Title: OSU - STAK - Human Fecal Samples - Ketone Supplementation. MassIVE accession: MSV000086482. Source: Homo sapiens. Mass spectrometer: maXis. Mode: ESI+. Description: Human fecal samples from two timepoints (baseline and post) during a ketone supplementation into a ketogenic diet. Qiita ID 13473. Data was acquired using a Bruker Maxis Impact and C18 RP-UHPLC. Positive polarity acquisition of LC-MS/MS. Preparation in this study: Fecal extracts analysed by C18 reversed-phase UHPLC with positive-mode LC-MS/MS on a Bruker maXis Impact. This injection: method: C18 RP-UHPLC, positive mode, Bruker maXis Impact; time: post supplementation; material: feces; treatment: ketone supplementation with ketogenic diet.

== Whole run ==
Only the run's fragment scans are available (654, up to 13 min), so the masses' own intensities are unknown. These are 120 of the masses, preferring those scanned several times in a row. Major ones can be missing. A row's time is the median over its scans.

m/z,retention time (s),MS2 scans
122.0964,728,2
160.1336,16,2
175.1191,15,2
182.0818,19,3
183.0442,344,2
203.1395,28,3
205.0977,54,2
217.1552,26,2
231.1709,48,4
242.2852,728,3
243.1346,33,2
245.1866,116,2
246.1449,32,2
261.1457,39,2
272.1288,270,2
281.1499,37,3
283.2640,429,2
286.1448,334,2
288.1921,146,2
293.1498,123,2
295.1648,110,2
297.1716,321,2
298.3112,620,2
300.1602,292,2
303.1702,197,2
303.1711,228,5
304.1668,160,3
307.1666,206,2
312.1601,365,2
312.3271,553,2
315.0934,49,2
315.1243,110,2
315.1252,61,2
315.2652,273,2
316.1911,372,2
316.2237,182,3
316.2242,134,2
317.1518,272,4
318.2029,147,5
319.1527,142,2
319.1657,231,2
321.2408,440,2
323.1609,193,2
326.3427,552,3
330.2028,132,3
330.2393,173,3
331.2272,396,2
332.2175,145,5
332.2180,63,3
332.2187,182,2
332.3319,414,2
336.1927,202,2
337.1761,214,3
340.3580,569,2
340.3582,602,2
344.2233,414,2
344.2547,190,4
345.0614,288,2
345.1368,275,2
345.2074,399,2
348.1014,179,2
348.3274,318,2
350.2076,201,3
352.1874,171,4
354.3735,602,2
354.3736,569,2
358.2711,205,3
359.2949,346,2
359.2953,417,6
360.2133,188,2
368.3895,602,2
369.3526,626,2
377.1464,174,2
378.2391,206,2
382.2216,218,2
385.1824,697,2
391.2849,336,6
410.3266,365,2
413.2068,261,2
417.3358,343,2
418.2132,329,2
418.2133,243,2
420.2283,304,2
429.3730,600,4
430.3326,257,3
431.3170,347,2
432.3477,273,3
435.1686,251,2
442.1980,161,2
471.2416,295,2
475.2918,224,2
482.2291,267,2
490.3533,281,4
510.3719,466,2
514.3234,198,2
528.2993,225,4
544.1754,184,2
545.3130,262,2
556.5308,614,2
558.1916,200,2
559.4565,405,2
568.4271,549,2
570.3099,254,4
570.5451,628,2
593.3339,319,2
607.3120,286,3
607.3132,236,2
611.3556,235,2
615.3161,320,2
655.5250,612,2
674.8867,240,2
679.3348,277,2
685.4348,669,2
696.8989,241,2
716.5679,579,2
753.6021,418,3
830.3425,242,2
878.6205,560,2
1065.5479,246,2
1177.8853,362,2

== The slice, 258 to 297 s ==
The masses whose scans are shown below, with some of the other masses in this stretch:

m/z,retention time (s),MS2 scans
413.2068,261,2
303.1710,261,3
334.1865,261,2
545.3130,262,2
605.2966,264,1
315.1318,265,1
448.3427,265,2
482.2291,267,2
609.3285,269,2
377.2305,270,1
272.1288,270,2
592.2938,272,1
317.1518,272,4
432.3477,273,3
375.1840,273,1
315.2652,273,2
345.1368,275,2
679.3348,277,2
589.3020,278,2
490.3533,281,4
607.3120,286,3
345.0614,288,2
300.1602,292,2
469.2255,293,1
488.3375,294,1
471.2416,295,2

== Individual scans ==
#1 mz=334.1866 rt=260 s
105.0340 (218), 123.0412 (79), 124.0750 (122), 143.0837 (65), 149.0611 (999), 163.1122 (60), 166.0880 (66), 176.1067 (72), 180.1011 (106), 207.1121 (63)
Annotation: No formula scored well. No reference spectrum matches.

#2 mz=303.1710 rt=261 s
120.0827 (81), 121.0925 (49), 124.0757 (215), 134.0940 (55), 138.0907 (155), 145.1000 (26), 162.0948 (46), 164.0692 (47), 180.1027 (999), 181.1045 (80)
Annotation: Ion formula probably C17H23N2O3+.
Fragment ions:
180.1027 = C10H14NO2+
138.0907 = C8H12NO+
124.0757 = C7H10NO+

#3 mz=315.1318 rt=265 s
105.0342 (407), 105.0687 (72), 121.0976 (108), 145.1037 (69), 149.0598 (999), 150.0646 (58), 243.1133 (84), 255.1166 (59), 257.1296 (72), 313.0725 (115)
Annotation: By mass alone: 121.0976 C4H13N2O2+. No formula scored well. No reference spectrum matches.

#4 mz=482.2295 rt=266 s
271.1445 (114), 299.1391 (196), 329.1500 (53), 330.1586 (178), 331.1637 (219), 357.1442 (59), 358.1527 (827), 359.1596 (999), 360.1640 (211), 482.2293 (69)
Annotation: Ion C26H32N3O6+, likely [M+H]+ of C26H31N3O6; structure open. Class: Tetrapyrroles and derivatives.
Fragment ions:
482.2293 = C26H32N3O6+ precursor
359.1596 = C19H23N2O5+
358.1527 = C19H22N2O5+•
357.1442 = C19H21N2O5+
330.1586 = C18H22N2O4+•
329.1500 = C18H21N2O4+
299.1391 = C17H19N2O3+
271.1445 = C16H19N2O2+

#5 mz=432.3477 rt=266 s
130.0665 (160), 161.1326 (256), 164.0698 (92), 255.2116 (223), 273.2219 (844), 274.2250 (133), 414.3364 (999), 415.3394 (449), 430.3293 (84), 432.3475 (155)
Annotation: Ion C27H46NO3+, likely [M+H]+ of C27H45NO3; structure open. Class: Steroids and steroid derivatives.
Fragment ions:
432.3475 = C27H46NO3+ precursor
414.3364 = C27H44NO2+ (H2O lost)
273.2219 = C19H29O+
255.2116 = C19H27+
164.0698 = C9H10NO2+
161.1326 = C12H17+
Structure candidates for C27H45NO3 [M+H]+, most likely first:
CC1CNC2(OC3CC4C5CCC6CC(O)CCC6(C)C5CCC4(C)C3C2C)C(O)C1 (0.09)
CC1CNC2C(C)C3C(CC4C5CCC6CC(O)CCC6(C)C5CCC43C)OC2(O)C1 (0.04)
CC1CNC2(CC1O)OC1CC3C4CCC5CC(O)CCC5(C)C4CCC3(C)C1C2C (0.04)
other (0.83)

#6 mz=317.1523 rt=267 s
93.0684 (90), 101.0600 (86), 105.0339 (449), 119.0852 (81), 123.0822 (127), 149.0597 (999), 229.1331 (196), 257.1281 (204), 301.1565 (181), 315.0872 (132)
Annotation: By mass alone: 119.0852 C9H11+, 101.0600 C5H9O2+. No formula scored well. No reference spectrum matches.

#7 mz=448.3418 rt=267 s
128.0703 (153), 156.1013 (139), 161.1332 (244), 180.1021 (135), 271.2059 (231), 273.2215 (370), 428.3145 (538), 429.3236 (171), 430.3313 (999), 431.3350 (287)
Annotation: The ion is C27H46NO4+. This scan alone may not settle the call.
Fragment ions:
430.3313 = C27H44NO3+ (H2O lost)
429.3236 = C27H43NO3+•
273.2215 = C19H29O+
271.2059 = C19H27O+
180.1021 = C10H14NO2+
161.1332 = C12H17+
156.1013 = C8H14NO2+
128.0703 = C6H10NO2+

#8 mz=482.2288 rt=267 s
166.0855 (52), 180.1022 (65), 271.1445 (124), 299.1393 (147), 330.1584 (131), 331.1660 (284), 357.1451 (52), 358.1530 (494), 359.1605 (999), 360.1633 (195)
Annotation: Ion C26H32N3O6+, likely [M+H]+ of C26H31N3O6; structure open. Class: Tetrapyrroles and derivatives.
Fragment ions:
359.1605 = C19H23N2O5+
358.1530 = C19H22N2O5+•
357.1451 = C19H21N2O5+
331.1660 = C18H23N2O4+
330.1584 = C18H22N2O4+•
299.1393 = C17H19N2O3+
271.1445 = C16H19N2O2+
180.1022 = C10H14NO2+
166.0855 = C9H12NO2+

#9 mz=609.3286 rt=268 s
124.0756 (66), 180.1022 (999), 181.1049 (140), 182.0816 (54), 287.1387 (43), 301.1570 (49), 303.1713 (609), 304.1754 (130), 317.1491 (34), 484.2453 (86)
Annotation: Ion C33H45N4O7+, likely [M+H]+ of C33H44N4O7; structure open. Class: Tetrapyrroles and derivatives.
Fragment ions:
484.2453 = C26H34N3O6+
303.1713 = C17H23N2O3+
287.1387 = C16H19N2O3+
182.0816 = C9H12NO3+
180.1022 = C10H14NO2+
124.0756 = C7H10NO+

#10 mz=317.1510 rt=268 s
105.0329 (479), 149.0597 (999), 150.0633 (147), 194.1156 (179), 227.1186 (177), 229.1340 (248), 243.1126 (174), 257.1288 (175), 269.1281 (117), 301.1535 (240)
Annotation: Ion formula probably C17H21N2O4+. This scan alone may not settle the call.
Fragment ions:
269.1281 = C16H17N2O2+ (CH4O2 lost)
257.1288 = C15H17N2O2+ (C2H4O2 lost)
243.1126 = C14H15N2O2+ (C3H6O2 lost)
229.1340 = C14H17N2O+ (C3H4O3 lost)
227.1186 = C14H15N2O+ (C3H6O3 lost)
149.0597 = C9H9O2+
105.0329 = C7H5O+

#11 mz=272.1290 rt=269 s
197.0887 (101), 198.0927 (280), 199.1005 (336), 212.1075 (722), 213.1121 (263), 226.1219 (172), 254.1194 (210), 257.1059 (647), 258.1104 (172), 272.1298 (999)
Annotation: The ion is C16H18NO3+. This scan alone may not settle the call.

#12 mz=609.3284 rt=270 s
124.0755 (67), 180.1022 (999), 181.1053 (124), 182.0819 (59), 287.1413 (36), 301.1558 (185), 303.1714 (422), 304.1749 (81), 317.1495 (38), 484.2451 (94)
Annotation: Ion C33H45N4O7+, likely [M+H]+ of C33H44N4O7; structure open. Class: Tetrapyrroles and derivatives.
Fragment ions:
484.2451 = C26H34N3O6+
303.1714 = C17H23N2O3+
301.1558 = C17H21N2O3+
182.0819 = C9H12NO3+
180.1022 = C10H14NO2+
124.0755 = C7H10NO+

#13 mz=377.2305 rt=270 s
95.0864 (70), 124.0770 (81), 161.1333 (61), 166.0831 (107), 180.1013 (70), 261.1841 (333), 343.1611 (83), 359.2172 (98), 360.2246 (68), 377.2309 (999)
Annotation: Ion C20H34NaO5+, likely [M+Na]+ of C20H34O5; structure open.
Fragment ions:
377.2309 = C20H34NaO5+ precursor
261.1841 = C17H25O2+
161.1333 = C12H17+
95.0864 = C7H11+
Structure candidates for C20H34O5 [M+Na]+, most likely first:
dinoprost, CCCCCC(O)C=CC1C(O)CC(O)C1CC=CCCCC(=O)O (0.23)
6-beta-Prostaglandin I1, CCCCCC(O)C=CC1C(O)CC2OC(CCCCC(=O)O)CC21 (0.05)
PGD1, CCCCCC(O)C=CC1C(=O)CC(O)C1CCCCCCC(=O)O (0.03)
other (0.69)

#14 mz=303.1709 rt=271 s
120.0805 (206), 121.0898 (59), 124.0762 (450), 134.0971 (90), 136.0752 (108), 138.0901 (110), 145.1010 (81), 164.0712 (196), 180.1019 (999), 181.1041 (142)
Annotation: Ion formula probably C17H23N2O3+. Possibly formed in the source.
Fragment ions:
180.1019 = C10H14NO2+
164.0712 = C9H10NO2+
145.1010 = C11H13+
136.0752 = C8H10NO+
134.0971 = C9H12N+
124.0762 = C7H10NO+
120.0805 = C8H10N+

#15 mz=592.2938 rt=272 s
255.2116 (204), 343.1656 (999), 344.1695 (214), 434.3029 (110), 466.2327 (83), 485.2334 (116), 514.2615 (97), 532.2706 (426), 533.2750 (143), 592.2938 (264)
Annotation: Ion C29H47NNaO8S+, likely [M+Na]+ of C29H47NO8S; structure open. This ion alone may not settle the call.
Fragment ions:
592.2938 = C29H47NNaO8S+ precursor
532.2706 = C27H43NNaO6S+ (C2H4O2 lost)
485.2334 = C26H38NaO5S+
434.3029 = C27H41NNaO2+
255.2116 = C19H27+

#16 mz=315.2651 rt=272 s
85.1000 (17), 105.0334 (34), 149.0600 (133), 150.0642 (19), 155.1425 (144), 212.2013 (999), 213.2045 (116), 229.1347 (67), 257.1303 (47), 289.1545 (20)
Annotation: Tentatively 2-[3-(decanoylamino)propyl-dimethylazaniumyl]acetate, CCCCCCCCCC(=O)NCCC[N+](C)(C)CC(=O)[O-] (C17H34N2O3, [M+H]+).
Fragment ions:
212.2013 = C13H26NO+
155.1425 = C10H19O+
149.0600 = C9H9O2+
Structure candidates for C17H34N2O3 [M+H]+, most likely first:
2-[3-(decanoylamino)propyl-dimethylazaniumyl]acetate, CCCCCCCCCC(=O)NCCC[N+](C)(C)CC(=O)[O-] (0.51)
other (0.49)

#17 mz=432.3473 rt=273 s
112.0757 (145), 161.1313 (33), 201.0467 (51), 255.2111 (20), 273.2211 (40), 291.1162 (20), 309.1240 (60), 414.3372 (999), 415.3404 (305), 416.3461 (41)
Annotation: The ion is C27H46NO3+. This scan alone may not settle the call.
Fragment ions:
414.3372 = C27H44NO2+ (H2O lost)
273.2211 = C19H29O+
112.0757 = C6H10NO+

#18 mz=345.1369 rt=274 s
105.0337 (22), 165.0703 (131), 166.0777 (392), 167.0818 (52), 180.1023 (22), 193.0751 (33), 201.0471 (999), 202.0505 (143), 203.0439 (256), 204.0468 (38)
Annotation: [M+H]+ of C19H21ClN2O2, probably De(carboxymethoxy) cetirizine acetic acid, O=C(O)CN1CCN(C(c2ccccc2)c2ccc(Cl)cc2)CC1. Class: Benzene and substituted derivatives.
Fragment ions:
201.0471 = C13H10Cl+ (*C(c1ccccc1)c1ccc(Cl)cc1)
166.0777 = C13H10+•
165.0703 = C13H9+
Structure candidates for C19H21ClN2O2 [M+H]+, most likely first:
De(carboxymethoxy) cetirizine acetic acid, O=C(O)CN1CCN(C(c2ccccc2)c2ccc(Cl)cc2)CC1 (0.78)
other (0.22)

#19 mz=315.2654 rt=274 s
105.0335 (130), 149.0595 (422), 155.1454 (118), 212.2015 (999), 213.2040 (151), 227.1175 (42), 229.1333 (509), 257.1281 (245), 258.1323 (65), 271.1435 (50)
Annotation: Tentatively 2-[3-(decanoylamino)propyl-dimethylazaniumyl]acetate, CCCCCCCCCC(=O)NCCC[N+](C)(C)CC(=O)[O-] (C17H34N2O3, [M+H]+).
Fragment ions:
212.2015 = C13H26NO+
149.0595 = C9H9O2+
105.0335 = C7H5O+
Structure candidates for C17H34N2O3 [M+H]+, most likely first:
2-[3-(decanoylamino)propyl-dimethylazaniumyl]acetate, CCCCCCCCCC(=O)NCCC[N+](C)(C)CC(=O)[O-] (0.66)
other (0.34)

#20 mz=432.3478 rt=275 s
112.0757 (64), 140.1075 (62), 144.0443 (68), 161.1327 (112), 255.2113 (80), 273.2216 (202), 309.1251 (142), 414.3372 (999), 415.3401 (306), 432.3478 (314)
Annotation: Tentatively CC1CNC2C(C)C3C(CC4C5CCC6CC(O)CCC6(C)C5CCC43C)OC2(O)C1 or a related isomer (C27H45NO3, [M+H]+). Class: Steroids and steroid derivatives.
Fragment ions:
432.3478 = C27H46NO3+ precursor
414.3372 = C27H44NO2+ (H2O lost)
273.2216 = C19H29O+
255.2113 = C19H27+
161.1327 = C12H17+
144.0443 = C9H6NO+
140.1075 = C8H14NO+
112.0757 = C6H10NO+
Structure candidates for C27H45NO3 [M+H]+, most likely first:
CC1CNC2C(C)C3C(CC4C5CCC6CC(O)CCC6(C)C5CCC43C)OC2(O)C1 (0.35)
CC1CNC2(CC1O)OC1CC3C4CCC5CC(O)CCC5(C)C4CCC3(C)C1C2C (0.06)
Peimine, CC1CCC2N(C1)CC1C3CC4C(CC(O)C5CC(O)CCC54C)C3CCC1C2(C)O (0.03)
other (0.56)

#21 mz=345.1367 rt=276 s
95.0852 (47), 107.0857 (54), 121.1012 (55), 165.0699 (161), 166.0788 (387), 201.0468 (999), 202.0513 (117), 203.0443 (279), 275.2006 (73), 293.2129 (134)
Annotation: [M+H]+ of C19H21ClN2O2, probably De(carboxymethoxy) cetirizine acetic acid, O=C(O)CN1CCN(C(c2ccccc2)c2ccc(Cl)cc2)CC1. Class: Benzene and substituted derivatives.
Fragment ions:
201.0468 = C13H10Cl+ (*C(c1ccccc1)c1ccc(Cl)cc1)
165.0699 = C13H9+
121.1012 = C9H13+
107.0857 = C8H11+
95.0852 = C7H11+
Structure candidates for C19H21ClN2O2 [M+H]+, most likely first:
De(carboxymethoxy) cetirizine acetic acid, O=C(O)CN1CCN(C(c2ccccc2)c2ccc(Cl)cc2)CC1 (0.74)
other (0.26)

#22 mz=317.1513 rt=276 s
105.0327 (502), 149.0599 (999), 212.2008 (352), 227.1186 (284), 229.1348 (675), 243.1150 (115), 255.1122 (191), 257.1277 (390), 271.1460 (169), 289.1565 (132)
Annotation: Ion C17H21N2O4+, likely [M+H]+ of C17H20N2O4; structure open. This scan alone may not settle the call.
Fragment ions:
257.1277 = C15H17N2O2+ (C2H4O2 lost)
255.1122 = C15H15N2O2+ (C2H6O2 lost)
227.1186 = C14H15N2O+ (C3H6O3 lost)
149.0599 = C9H9O2+
105.0327 = C7H5O+

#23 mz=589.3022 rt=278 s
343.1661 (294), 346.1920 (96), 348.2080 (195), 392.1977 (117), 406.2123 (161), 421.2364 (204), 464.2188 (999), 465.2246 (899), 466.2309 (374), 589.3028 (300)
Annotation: Ion C33H41N4O6+, likely [M+H]+ of C33H40N4O6; structure open. Class: Tetrapyrroles and derivatives.
Fragment ions:
589.3028 = C33H41N4O6+ precursor
465.2246 = C26H31N3O5+•
464.2188 = C26H30N3O5+
406.2123 = C24H28N3O3+
392.1977 = C23H26N3O3+
348.2080 = C22H26N3O+
346.1920 = C22H24N3O+
343.1661 = C19H23N2O4+
Structure candidates for C33H40N4O6 [M+H]+, most likely first:
CC=C1C(=CC2=NC(=Cc3[nH]c(CC4NC(=O)C(CC)=C4C)c(C)c3CCC(=O)O)C(CCC(=O)O)=C2C)NC(=O)C1C (in silico) (0.13)
other (0.87)

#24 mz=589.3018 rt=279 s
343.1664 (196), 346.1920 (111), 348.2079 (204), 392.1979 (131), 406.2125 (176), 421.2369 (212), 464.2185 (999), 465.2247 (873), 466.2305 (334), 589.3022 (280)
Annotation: Ion C33H41N4O6+, likely [M+H]+ of C33H40N4O6; structure open. Class: Tetrapyrroles and derivatives.
Fragment ions:
589.3022 = C33H41N4O6+ precursor
465.2247 = C26H31N3O5+•
464.2185 = C26H30N3O5+
421.2369 = C27H33O4+
406.2125 = C24H28N3O3+
392.1979 = C23H26N3O3+
348.2079 = C22H26N3O+
346.1920 = C22H24N3O+
343.1664 = C19H23N2O4+
Structure candidates for C33H40N4O6 [M+H]+, most likely first:
CC=C1C(=CC2=NC(=Cc3[nH]c(CC4NC(=O)C(CC)=C4C)c(C)c3CCC(=O)O)C(CCC(=O)O)=C2C)NC(=O)C1C (in silico) (0.13)
other (0.87)

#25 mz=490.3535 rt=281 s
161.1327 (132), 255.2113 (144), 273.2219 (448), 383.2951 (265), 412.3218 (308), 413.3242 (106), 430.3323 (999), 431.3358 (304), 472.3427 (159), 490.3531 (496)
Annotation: Ion C29H48NO5+, likely [M+H]+ of C29H47NO5; structure open. Class: Steroids and steroid derivatives.
Fragment ions:
490.3531 = C29H48NO5+ precursor
472.3427 = C29H46NO4+ (H2O lost)
430.3323 = C27H44NO3+ (C2H4O2 lost)
412.3218 = C27H42NO2+ (C2H6O3 lost)
383.2951 = C26H39O2+
273.2219 = C19H29O+
255.2113 = C19H27+
161.1327 = C12H17+
Structure candidates for C29H47NO5 [M+H]+, most likely first:
CC(=O)OC1CC(CO)CNC12OC1CC3C4CCC5CC(O)CCC5(C)C4CCC3(C)C1C2C (in silico) (0.15)
CC(=O)OC1CCC2(C)C(CCC3C2CCC2(C)C3CC3OC4(NCC(CO)CC4O)C(C)C32)C1 (in silico) (0.03)
other (0.82)

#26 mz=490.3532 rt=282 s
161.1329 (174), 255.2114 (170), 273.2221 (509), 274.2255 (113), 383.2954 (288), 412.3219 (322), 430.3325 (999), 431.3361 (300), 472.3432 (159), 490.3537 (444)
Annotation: Ion C29H48NO5+, likely [M+H]+ of C29H47NO5; structure open. Class: Steroids and steroid derivatives.
Fragment ions:
490.3537 = C29H48NO5+ precursor
472.3432 = C29H46NO4+ (H2O lost)
430.3325 = C27H44NO3+ (C2H4O2 lost)
412.3219 = C27H42NO2+ (C2H6O3 lost)
383.2954 = C26H39O2+
273.2221 = C19H29O+
255.2114 = C19H27+
161.1329 = C12H17+
Structure candidates for C29H47NO5 [M+H]+, most likely first:
CC(=O)OC1CC(CO)CNC12OC1CC3C4CCC5CC(O)CCC5(C)C4CCC3(C)C1C2C (in silico) (0.15)
CC(=O)OC1CCC2(C)C(CCC3C2CCC2(C)C3CC3OC4(NCC(CO)CC4O)C(C)C32)C1 (in silico) (0.03)
other (0.82)

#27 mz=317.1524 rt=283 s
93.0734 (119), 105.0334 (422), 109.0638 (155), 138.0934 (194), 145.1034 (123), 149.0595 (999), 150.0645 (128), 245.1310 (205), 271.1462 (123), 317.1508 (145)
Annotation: Neutral losses: CH2O2 to 271.1462. No formula scored well. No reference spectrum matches.

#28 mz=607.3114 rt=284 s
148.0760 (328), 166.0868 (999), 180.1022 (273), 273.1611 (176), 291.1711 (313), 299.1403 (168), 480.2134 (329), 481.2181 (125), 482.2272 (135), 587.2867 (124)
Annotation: Ion formula probably C33H43N4O7+. Class: Tetrapyrroles and derivatives.
Fragment ions:
482.2272 = C26H32N3O6+
480.2134 = C26H30N3O6+
299.1403 = C17H19N2O3+
291.1711 = C16H23N2O3+
273.1611 = C16H21N2O2+
180.1022 = C10H14NO2+
166.0868 = C9H12NO2+
148.0760 = C9H10NO+

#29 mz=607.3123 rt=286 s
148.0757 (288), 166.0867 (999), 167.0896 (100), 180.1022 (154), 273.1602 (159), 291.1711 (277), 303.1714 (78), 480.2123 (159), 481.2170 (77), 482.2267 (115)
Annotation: Ion C33H43N4O7+, likely [M+H]+ of C33H42N4O7; structure open. Class: Tetrapyrroles and derivatives.
Fragment ions:
482.2267 = C26H32N3O6+
480.2123 = C26H30N3O6+
303.1714 = C17H23N2O3+
291.1711 = C16H23N2O3+
273.1602 = C16H21N2O2+
180.1022 = C10H14NO2+
166.0867 = C9H12NO2+
148.0757 = C9H10NO+

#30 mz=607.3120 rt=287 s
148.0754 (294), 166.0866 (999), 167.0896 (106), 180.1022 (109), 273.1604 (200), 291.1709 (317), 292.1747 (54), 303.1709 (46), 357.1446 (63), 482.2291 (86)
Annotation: Ion C33H43N4O7+, likely [M+H]+ of C33H42N4O7; structure open. Class: Tetrapyrroles and derivatives.
Fragment ions:
482.2291 = C26H32N3O6+
357.1446 = C19H21N2O5+
303.1709 = C17H23N2O3+
291.1709 = C16H23N2O3+
273.1604 = C16H21N2O2+
180.1022 = C10H14NO2+
166.0866 = C9H12NO2+
148.0754 = C9H10NO+

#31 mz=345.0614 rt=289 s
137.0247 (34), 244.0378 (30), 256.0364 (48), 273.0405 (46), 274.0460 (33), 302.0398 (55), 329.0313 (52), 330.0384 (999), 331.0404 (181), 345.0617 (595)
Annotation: Ion C17H13O8+, likely [M+H]+ of C17H12O8; structure open. Class: Flavonoids.
Fragment ions:
345.0617 = C17H13O8+ precursor
330.0384 = C16H10O8+•
273.0405 = C14H9O6+ (C3H4O2 lost)

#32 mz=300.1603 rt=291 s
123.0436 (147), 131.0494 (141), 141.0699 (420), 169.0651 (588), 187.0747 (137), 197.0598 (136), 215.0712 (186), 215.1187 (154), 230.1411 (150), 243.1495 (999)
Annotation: Ion formula probably C18H22NO3+.
Fragment ions:
215.0712 = C13H11O3+ (C5H11N lost)
197.0598 = C13H9O2+
187.0747 = C12H11O2+
169.0651 = C12H9O+
141.0699 = C11H9+
131.0494 = C9H7O+
123.0436 = C7H7O2+

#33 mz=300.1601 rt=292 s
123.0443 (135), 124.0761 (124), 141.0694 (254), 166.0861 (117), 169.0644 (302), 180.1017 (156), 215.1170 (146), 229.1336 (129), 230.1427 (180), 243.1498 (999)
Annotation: Ion formula probably C18H22NO3+. Much of the strong signal is not assigned to this ion.

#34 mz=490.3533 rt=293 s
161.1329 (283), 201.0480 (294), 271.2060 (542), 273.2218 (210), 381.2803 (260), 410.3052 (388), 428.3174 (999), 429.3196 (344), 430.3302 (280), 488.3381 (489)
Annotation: The ion is C29H48NO5+. Class: Steroids and steroid derivatives.
Fragment ions:
430.3302 = C27H44NO3+ (C2H4O2 lost)
428.3174 = C27H42NO3+ (C2H6O2 lost)
410.3052 = C27H40NO2+
381.2803 = C26H37O2+
273.2218 = C19H29O+
271.2060 = C19H27O+
161.1329 = C12H17+

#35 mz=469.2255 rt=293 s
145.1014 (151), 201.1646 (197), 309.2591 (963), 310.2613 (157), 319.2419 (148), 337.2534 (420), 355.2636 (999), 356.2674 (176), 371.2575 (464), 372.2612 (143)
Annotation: By mass alone: 145.1014 C11H13+. No formula scored well. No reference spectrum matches.

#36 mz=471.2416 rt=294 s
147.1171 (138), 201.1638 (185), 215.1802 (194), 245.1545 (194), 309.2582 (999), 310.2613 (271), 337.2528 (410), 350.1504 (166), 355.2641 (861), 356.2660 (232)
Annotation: Ion C24H39O7S+, likely [M+H]+ of C24H38O7S; structure open.

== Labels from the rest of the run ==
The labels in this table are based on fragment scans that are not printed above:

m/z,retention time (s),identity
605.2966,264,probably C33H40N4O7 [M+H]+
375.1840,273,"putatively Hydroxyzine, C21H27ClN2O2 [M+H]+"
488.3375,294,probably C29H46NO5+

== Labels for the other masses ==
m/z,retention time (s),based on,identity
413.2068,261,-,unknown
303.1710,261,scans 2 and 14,tentatively C17H23N2O3+
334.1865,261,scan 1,unknown
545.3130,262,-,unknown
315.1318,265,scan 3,unknown
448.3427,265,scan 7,probably C27H46NO4+
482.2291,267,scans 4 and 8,probably C26H31N3O6 [M+H]+
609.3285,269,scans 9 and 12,probably C33H44N4O7 [M+H]+
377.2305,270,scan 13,probably C20H34O5 [M+Na]+
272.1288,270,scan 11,probably C16H18NO3+
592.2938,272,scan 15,probably C29H47NO8S [M+Na]+
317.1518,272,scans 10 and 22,probably C17H20N2O4 [M+H]+
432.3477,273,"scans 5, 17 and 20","tentatively CC1CNC2C(C)C3C(CC4C5CCC6CC(O)CCC6(C)C5CCC43C)OC2(O)C1 or an isomer, C27H45NO3 [M+H]+"
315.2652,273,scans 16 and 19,"tentatively 2-[3-(decanoylamino)propyl-dimethylazaniumyl]acetate, C17H34N2O3 [M+H]+, usually a lab contaminant"
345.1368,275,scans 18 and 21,"likely De(carboxymethoxy) cetirizine acetic acid, C19H21ClN2O2 [M+H]+"
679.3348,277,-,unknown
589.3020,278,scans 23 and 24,probably C33H40N4O6 [M+H]+
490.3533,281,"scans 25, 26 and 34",probably C29H47NO5 [M+H]+
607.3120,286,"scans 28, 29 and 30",probably C33H42N4O7 [M+H]+
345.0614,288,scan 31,probably C17H12O8 [M+H]+
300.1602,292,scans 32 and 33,tentatively C18H22NO3+
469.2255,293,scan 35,unknown
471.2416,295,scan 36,probably C24H38O7S [M+H]+